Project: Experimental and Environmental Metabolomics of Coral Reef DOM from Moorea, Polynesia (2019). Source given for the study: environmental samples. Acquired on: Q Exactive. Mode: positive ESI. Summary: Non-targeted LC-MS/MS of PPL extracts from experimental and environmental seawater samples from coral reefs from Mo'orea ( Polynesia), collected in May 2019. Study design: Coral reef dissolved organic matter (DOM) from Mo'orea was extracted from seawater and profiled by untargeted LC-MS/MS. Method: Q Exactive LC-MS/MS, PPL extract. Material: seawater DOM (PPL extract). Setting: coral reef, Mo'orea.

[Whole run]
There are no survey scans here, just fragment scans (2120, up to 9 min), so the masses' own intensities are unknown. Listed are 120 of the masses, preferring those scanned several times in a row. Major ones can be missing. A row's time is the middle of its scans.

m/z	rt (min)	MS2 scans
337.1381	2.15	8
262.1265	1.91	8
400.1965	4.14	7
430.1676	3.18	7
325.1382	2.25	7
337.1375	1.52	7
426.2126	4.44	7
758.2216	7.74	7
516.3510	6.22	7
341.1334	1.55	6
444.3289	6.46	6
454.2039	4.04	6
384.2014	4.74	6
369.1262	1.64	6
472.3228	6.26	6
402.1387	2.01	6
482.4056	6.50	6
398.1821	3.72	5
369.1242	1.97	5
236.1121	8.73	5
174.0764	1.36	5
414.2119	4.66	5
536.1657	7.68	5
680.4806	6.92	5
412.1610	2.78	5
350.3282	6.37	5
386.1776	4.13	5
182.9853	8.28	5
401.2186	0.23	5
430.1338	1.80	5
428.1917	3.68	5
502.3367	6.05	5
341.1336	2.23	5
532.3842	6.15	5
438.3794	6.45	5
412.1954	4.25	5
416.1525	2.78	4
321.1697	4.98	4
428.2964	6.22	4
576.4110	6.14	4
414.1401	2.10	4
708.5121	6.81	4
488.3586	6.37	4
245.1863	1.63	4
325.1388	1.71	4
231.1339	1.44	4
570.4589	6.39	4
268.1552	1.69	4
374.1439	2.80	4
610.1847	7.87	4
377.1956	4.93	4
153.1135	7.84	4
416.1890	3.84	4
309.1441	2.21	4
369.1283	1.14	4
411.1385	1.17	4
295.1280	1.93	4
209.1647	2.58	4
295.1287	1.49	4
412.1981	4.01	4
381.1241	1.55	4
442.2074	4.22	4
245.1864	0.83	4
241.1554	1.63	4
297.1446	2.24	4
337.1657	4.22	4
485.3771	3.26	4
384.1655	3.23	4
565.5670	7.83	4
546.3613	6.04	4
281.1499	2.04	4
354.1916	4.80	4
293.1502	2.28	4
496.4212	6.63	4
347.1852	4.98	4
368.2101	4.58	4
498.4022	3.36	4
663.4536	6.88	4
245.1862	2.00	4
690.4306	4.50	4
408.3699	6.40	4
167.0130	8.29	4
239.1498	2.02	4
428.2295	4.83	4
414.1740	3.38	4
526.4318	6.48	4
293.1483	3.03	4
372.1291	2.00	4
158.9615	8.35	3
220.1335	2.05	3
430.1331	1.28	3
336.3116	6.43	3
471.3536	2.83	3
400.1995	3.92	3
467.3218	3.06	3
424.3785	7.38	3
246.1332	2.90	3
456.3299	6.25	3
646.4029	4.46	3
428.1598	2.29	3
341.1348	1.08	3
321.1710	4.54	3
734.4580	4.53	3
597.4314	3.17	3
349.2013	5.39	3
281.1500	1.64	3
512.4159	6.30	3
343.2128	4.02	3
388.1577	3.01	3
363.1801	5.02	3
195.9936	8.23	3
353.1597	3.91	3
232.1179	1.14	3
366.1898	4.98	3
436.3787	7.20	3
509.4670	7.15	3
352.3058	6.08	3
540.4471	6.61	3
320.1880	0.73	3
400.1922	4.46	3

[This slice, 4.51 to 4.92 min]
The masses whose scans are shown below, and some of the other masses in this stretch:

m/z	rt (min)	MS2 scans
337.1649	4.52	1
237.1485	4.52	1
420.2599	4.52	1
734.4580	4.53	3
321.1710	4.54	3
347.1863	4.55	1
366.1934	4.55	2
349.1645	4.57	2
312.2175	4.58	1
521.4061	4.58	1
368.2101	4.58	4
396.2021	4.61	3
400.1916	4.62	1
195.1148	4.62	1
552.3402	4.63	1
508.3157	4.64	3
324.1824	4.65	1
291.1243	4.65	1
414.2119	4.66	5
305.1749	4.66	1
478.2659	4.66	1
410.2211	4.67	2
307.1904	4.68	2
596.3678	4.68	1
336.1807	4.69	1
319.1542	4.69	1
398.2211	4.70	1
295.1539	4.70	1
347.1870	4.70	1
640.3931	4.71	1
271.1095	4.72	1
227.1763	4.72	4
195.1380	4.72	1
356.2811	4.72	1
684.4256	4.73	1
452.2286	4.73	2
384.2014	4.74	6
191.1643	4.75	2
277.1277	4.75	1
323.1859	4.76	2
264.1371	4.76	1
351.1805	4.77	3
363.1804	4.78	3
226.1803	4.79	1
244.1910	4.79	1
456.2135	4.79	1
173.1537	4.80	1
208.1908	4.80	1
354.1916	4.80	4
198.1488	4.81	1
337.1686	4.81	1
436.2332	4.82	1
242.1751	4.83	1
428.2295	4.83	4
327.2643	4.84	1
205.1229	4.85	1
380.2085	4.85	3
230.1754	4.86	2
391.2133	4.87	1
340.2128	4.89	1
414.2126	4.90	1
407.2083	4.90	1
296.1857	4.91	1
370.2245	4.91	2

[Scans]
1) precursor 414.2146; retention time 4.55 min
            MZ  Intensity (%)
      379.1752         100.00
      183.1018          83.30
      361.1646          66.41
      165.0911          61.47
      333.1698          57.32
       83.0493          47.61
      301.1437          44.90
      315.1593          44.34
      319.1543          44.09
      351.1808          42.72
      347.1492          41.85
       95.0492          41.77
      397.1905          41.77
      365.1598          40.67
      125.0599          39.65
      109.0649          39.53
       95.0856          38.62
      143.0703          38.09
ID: Ion C20H32NO8+, likely [M+NH4]+ of C20H28O8; structure open.

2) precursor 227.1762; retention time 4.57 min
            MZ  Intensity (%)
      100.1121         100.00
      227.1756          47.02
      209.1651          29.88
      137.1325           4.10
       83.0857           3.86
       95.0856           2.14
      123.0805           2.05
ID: Losses from the precursor: H2O to 209.1651. Assigned ions: 209.1651 C12H21N2O+, 137.1325 C10H17+, 100.1121 C6H14N+. [M+H]+ of C12H22N2O2; best candidate, uncertain: 1,8-diazacyclotetradecane-2,7-dione, O=C1CCCCC(=O)NCCCCCCN1.
Structure candidates for C12H22N2O2 [M+H]+, most likely first: 1,8-diazacyclotetradecane-2,7-dione, O=C1CCCCC(=O)NCCCCCCN1: 0.63 | something else: 0.37

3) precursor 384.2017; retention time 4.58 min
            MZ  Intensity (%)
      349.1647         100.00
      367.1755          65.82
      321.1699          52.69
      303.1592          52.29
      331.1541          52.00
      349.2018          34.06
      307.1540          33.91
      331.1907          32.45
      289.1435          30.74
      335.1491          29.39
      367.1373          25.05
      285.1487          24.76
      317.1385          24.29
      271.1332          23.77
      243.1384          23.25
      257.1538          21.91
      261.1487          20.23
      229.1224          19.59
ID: Assigned ions: 367.1755 C19H27O7+, 349.1647 C19H25O6+, 321.1699 C18H25O5+, 303.1592 C18H23O4+. Ion C19H30NO7+, likely [M+NH4]+ of C19H26O7; structure open.

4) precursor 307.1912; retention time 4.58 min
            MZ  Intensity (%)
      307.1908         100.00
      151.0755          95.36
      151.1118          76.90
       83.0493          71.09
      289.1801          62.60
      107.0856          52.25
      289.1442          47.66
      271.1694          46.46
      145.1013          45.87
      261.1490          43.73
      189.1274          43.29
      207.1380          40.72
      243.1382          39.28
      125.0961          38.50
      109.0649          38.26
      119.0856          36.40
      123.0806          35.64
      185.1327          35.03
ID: Ion formula C18H27O4+; adduct and structure open.

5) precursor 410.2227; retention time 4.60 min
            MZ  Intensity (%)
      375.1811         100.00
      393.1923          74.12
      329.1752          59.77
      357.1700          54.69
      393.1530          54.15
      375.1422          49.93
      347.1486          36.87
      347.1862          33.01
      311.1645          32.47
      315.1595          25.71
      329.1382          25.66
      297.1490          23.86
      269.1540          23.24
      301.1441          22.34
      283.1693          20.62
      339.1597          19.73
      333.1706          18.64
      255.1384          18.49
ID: No confident match or formula.

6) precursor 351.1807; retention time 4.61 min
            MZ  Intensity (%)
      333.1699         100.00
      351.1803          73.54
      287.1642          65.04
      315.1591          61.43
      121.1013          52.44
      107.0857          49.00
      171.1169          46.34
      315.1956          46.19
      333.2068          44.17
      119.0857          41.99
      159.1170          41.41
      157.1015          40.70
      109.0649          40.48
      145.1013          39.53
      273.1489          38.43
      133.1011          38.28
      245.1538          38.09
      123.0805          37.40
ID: Ion formula C19H27O6+; adduct and structure open.

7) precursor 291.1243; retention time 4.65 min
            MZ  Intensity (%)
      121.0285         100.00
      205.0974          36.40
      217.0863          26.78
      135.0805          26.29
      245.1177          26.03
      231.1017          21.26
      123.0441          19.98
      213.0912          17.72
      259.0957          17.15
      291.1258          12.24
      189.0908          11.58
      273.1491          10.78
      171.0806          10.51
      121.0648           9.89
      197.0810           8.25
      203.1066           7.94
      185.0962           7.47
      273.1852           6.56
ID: Ion C16H19O5+, likely [M+H]+ of C16H18O5; structure open.

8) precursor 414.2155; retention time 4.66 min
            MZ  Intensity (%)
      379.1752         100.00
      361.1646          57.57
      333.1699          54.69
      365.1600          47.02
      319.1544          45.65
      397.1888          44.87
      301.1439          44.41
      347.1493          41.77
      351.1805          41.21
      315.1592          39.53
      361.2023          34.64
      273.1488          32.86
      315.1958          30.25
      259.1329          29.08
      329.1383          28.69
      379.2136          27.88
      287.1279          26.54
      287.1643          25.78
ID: Losses from the precursor: NH3 to 397.1888.

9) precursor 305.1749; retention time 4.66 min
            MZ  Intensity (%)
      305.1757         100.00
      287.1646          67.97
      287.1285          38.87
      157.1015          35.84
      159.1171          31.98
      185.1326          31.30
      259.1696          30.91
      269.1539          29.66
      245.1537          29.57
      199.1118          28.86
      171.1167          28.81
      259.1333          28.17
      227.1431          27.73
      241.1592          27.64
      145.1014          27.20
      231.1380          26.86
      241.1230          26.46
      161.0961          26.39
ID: Peaks explained: 287.1646 C18H23O3+, 157.1015 C12H13+. Ion formula C18H25O4+; adduct and structure open.

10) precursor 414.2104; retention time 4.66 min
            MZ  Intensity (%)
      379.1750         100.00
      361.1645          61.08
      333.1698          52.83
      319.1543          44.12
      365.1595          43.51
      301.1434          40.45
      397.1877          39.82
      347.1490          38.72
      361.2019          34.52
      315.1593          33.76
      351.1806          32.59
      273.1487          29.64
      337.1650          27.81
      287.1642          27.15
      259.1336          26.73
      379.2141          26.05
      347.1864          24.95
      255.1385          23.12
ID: Ion C20H32NO8+, likely [M+NH4]+ of C20H28O8; structure open.

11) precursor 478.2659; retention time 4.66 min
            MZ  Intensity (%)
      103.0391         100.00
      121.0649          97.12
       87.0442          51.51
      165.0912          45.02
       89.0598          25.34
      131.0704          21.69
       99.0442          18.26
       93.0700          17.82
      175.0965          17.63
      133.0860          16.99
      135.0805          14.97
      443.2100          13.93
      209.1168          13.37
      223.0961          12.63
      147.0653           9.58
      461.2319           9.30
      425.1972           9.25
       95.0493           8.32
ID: [M+NH4]+ of C22H36O10; best candidate, uncertain: O=C(O)COCCOCCOCCOCCOCCOCCOCCOc1ccccc1.
Structure candidates for C22H36O10 [M+NH4]+, most likely first: O=C(O)COCCOCCOCCOCCOCCOCCOCCOc1ccccc1: 0.53 | something else: 0.47

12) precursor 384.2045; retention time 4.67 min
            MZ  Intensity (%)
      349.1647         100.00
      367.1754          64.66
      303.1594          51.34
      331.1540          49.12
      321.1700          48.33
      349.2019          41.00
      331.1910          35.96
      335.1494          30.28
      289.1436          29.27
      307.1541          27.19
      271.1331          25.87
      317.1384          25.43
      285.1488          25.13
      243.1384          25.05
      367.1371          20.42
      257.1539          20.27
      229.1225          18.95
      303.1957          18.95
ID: Fragments: 367.1754 C19H27O7+, 349.1647 C19H25O6+, 335.1494 C18H23O6+, 331.1540 C19H23O5+, 321.1700 C18H25O5+, 303.1594 C18H23O4+. Ion C19H30NO7+, likely [M+NH4]+ of C19H26O7; structure open.

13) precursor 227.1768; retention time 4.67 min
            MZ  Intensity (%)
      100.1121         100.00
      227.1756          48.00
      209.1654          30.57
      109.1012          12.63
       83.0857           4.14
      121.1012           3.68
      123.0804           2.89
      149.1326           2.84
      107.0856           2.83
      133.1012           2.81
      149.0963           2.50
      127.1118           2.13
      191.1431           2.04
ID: Losses from the precursor: H2O to 209.1654. Fragment formulas: 209.1654 C12H21N2O+, 100.1121 C6H14N+. [M+H]+ of C12H22N2O2; best candidate, uncertain: 1,8-diazacyclotetradecane-2,7-dione, O=C1CCCCC(=O)NCCCCCCN1.
Structure candidates for C12H22N2O2 [M+H]+, most likely first: 1,8-diazacyclotetradecane-2,7-dione, O=C1CCCCC(=O)NCCCCCCN1: 0.62 | something else: 0.38

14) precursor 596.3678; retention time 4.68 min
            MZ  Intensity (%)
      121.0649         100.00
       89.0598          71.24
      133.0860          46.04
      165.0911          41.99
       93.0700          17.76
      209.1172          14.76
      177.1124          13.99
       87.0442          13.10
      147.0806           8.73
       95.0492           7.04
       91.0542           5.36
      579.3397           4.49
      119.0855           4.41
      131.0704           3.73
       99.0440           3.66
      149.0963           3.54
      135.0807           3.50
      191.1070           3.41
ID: [M+NH4]+ of C28H50O12, probably OCCOCCOCCOCCOCCOCCOCCOCCOCCOCCOCCOc1ccccc1.
Structure candidates for C28H50O12 [M+NH4]+, most likely first: OCCOCCOCCOCCOCCOCCOCCOCCOCCOCCOCCOc1ccccc1: 0.77 | something else: 0.23

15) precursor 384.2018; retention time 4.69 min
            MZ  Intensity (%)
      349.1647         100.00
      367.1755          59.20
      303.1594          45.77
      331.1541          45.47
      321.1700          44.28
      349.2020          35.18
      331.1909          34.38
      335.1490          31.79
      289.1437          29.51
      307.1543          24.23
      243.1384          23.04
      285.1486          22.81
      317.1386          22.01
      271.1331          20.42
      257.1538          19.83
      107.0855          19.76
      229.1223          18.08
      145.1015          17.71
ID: Ion C19H30NO7+, likely [M+NH4]+ of C19H26O7; structure open.

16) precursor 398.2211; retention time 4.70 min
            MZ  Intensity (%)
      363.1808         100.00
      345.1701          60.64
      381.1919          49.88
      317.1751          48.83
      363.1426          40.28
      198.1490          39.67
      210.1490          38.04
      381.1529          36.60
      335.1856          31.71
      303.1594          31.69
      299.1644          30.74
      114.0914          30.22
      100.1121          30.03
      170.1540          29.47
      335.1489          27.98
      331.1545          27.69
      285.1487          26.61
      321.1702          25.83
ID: By mass alone: 170.1540 C10H20NO+, 114.0914 C6H12NO+, 100.1121 C6H14N+.

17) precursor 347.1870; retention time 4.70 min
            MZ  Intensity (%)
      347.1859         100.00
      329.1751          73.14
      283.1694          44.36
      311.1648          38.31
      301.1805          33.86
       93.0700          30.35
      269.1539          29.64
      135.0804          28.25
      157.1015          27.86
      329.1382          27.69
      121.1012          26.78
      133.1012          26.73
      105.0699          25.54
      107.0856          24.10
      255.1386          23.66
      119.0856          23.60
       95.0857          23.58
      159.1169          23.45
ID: Ion formula C20H27O5+; adduct and structure open.

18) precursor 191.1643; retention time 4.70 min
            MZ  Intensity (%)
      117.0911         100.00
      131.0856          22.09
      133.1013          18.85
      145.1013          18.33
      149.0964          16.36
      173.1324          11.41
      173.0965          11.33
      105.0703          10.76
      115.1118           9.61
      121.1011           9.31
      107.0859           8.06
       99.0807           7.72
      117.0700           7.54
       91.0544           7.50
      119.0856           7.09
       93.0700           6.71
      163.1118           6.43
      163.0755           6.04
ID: Assigned product ions: 117.0911 C6H13O2+, 115.1118 C7H15O+. Ion C10H23O3+, likely [M+H]+ of C10H22O3; structure open.

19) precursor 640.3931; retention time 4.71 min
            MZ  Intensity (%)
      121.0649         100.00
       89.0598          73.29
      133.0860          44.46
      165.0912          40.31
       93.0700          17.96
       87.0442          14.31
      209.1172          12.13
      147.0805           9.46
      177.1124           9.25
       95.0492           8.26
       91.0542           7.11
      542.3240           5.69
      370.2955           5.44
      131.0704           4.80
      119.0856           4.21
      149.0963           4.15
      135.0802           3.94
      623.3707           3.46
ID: Fragments: 133.0860 C6H13O3+, 121.0649 C8H9O+, 89.0598 C4H9O2+. [M+NH4]+ of C30H54O13, probably OCCOCCOCCOCCOCCOCCOCCOCCOCCOCCOCCOCCOc1ccccc1.
Structure candidates for C30H54O13 [M+NH4]+, most likely first: OCCOCCOCCOCCOCCOCCOCCOCCOCCOCCOCCOCCOc1ccccc1: 0.75 | something else: 0.25

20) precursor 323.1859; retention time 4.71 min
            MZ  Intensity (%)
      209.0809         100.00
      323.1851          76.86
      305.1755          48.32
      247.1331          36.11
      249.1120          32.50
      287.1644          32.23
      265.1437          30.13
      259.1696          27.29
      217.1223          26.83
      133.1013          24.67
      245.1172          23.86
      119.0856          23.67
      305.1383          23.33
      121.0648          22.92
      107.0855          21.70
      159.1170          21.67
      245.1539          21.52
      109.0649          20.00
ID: Assigned product ions: 305.1755 C18H25O4+, 249.1120 C14H17O4+, 247.1331 C15H19O3+, 209.0809 C11H13O4+. Ion formula C18H27O5+; adduct and structure open.

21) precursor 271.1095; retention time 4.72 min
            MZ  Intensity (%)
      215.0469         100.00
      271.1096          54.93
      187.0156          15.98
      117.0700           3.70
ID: Losses from the precursor: C4H8 to 215.0469. Ion C13H20O4P+, likely [M+H]+ of C13H19O4P; structure open.

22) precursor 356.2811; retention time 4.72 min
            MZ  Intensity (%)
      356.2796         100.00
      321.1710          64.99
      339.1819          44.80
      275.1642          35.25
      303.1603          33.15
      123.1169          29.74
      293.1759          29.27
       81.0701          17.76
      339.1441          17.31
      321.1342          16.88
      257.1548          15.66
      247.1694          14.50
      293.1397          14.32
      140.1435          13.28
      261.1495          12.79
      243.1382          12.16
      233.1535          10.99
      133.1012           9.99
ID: By mass alone: 140.1435 C9H18N+, 133.1012 C10H13+, 123.1169 C9H15+, 81.0701 C6H9+.

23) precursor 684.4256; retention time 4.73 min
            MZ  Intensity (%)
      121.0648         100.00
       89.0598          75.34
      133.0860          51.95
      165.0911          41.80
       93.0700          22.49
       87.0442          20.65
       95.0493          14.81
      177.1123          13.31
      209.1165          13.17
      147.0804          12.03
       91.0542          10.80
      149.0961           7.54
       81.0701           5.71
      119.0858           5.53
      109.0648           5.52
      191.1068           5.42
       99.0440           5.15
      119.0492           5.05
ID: By mass alone: 133.0860 C6H13O3+, 121.0648 C8H9O+, 93.0700 C7H9+, 89.0598 C4H9O2+, 87.0442 C4H7O2+. Ranked ion formulas (unconfirmed): C36H63NO9P+, score 0.20.

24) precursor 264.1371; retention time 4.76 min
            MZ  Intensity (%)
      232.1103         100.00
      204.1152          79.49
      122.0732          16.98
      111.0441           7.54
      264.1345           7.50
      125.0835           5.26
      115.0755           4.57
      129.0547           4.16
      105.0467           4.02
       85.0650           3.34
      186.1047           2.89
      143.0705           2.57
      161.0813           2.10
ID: Losses from the precursor: CH4O to 232.1103, C2H4O2 to 204.1152. Best ion formula, uncertain: C12H23ClNO3+.

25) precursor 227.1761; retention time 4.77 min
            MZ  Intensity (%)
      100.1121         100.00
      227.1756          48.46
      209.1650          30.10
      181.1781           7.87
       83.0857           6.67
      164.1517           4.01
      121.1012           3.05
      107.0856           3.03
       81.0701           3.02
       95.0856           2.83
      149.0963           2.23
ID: Losses from the precursor: H2O to 209.1650. Assigned product ions: 209.1650 C12H21N2O+, 100.1121 C6H14N+. [M+H]+ of C12H22N2O2; best candidate, uncertain: 1,8-diazacyclotetradecane-2,7-dione, O=C1CCCCC(=O)NCCCCCCN1.
Structure candidates for C12H22N2O2 [M+H]+, most likely first: 1,8-diazacyclotetradecane-2,7-dione, O=C1CCCCC(=O)NCCCCCCN1: 0.61 | something else: 0.39

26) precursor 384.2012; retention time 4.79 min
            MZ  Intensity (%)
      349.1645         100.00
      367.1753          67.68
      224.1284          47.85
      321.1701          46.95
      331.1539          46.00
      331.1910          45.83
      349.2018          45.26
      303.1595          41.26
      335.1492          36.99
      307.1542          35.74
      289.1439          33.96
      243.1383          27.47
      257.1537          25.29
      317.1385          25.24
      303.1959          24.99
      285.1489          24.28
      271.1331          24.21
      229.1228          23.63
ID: Ion formula C19H30NO7+; adduct and structure open.

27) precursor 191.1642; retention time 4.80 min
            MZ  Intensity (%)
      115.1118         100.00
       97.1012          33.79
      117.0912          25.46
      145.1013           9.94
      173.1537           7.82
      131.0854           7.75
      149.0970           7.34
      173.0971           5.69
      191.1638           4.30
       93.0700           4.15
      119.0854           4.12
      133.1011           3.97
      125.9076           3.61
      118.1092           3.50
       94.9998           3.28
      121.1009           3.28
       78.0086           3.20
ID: Ion C10H23O3+, likely [M+H]+ of C10H22O3; structure open.
Structure candidates for C10H22O3 [M+H]+, most likely first: 1-(1-butoxypropan-2-yloxy)propan-2-ol, CCCCOCC(C)OCC(C)O: 0.22 | something else: 0.78

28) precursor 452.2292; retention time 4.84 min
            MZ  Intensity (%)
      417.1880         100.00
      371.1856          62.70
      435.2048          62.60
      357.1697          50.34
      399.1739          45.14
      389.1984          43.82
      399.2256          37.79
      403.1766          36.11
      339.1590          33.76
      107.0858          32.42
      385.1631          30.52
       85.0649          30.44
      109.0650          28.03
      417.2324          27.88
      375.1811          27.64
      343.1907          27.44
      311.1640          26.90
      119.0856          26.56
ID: Assigned ions: 403.1766 C22H27O7+, 371.1856 C22H27O5+, 357.1697 C21H25O5+, 339.1590 C21H23O4+. Ion formula C23H34NO8+; adduct and structure open.

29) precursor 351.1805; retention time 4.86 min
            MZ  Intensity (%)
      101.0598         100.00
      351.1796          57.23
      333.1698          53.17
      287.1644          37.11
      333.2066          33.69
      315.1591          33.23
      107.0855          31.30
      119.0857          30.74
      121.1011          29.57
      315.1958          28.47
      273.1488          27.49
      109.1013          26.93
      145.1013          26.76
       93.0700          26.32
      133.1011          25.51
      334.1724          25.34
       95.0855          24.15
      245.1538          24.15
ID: Fragments: 333.1698 C19H25O5+, 101.0598 C5H9O2+. Ion formula C19H27O6+; adduct and structure open.

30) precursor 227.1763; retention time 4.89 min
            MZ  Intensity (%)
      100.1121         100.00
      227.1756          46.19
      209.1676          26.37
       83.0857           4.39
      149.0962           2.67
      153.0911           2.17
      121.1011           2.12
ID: Assigned ions: 100.1121 C6H14N+, 83.0857 C6H11+. [M+H]+ of C12H22N2O2; best candidate, uncertain: 1,8-diazacyclotetradecane-2,7-dione, O=C1CCCCC(=O)NCCCCCCN1.
Structure candidates for C12H22N2O2 [M+H]+, most likely first: 1,8-diazacyclotetradecane-2,7-dione, O=C1CCCCC(=O)NCCCCCCN1: 0.63 | something else: 0.37

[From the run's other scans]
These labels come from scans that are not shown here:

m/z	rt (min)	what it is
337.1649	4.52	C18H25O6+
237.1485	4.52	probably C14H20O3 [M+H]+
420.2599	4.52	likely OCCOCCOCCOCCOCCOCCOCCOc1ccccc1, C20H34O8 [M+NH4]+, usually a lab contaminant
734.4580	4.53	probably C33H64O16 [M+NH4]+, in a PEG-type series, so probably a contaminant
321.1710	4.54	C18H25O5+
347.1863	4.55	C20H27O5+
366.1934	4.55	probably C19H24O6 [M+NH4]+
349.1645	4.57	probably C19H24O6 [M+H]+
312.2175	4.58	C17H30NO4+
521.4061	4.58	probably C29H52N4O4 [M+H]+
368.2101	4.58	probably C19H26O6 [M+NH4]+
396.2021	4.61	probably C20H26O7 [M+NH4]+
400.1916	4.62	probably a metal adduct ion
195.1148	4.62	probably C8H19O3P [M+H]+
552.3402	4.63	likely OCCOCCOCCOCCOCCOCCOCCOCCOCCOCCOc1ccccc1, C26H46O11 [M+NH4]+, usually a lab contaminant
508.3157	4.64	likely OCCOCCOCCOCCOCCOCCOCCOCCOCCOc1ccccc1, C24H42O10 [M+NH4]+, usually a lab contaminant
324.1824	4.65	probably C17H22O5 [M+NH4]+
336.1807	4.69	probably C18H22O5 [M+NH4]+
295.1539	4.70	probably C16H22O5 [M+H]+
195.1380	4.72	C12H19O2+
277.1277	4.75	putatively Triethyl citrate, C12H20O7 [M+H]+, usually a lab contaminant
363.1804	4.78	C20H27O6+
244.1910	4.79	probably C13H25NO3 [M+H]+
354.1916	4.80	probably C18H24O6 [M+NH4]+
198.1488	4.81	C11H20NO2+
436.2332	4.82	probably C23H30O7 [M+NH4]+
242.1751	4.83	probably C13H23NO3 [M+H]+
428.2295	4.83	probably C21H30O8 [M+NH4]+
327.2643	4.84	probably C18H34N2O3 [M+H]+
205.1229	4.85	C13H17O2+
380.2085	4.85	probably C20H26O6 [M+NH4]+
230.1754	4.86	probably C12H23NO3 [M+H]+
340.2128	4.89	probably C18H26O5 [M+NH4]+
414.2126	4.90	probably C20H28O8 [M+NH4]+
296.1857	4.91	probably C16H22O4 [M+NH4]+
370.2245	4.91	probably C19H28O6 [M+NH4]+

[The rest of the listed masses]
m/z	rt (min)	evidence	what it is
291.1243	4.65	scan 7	probably C16H18O5 [M+H]+
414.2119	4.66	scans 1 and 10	probably C20H28O8 [M+NH4]+
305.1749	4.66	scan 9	C18H25O4+
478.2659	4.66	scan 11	tentatively O=C(O)COCCOCCOCCOCCOCCOCCOCCOc1ccccc1, C22H36O10 [M+NH4]+, usually a lab contaminant
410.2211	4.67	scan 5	unknown
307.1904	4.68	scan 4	C18H27O4+
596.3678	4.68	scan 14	likely OCCOCCOCCOCCOCCOCCOCCOCCOCCOCCOCCOc1ccccc1, C28H50O12 [M+NH4]+, usually a lab contaminant
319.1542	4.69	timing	probably [M+H]+ of the molecule that gives 336.1807 (C18H22O5)
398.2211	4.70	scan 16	unknown
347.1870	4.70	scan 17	C20H27O5+
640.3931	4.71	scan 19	likely OCCOCCOCCOCCOCCOCCOCCOCCOCCOCCOCCOCCOc1ccccc1, C30H54O13 [M+NH4]+, usually a lab contaminant
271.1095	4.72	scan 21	probably C13H19O4P [M+H]+
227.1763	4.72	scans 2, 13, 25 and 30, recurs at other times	tentatively 1,8-diazacyclotetradecane-2,7-dione, C12H22N2O2 [M+H]+, usually a lab contaminant (perhaps background, or a peak's tail)
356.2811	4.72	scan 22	unknown
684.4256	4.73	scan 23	unknown
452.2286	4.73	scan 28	C23H34NO8+
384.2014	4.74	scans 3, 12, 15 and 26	probably C19H26O7 [M+NH4]+
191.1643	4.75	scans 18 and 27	probably C10H22O3 [M+H]+
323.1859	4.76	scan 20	C18H27O5+
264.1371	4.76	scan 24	tentatively C12H23ClNO3+
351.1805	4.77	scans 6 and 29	C19H27O6+
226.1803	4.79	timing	probably [M+H-H2O]+ of the molecule that gives 244.1910 (C13H25NO3)
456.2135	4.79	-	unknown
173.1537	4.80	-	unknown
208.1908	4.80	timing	probably [M+NH4]+ of the molecule that gives 191.1643 (C10H22O3)
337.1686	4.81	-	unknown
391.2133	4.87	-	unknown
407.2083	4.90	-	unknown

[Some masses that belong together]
- At 4.69 min, 2 masses probably come from one molecule, C18H22O5: 336.1807 [M+NH4]+ and 319.1542 [M+H]+.
- At 4.75 min, 2 masses probably come from one molecule, C10H22O3: 191.1643 [M+H]+ and 208.1908 [M+NH4]+.
- At 4.79 min, 2 masses probably come from one molecule, C13H25NO3: 244.1910 [M+H]+ and 226.1803 [M+H-H2O]+.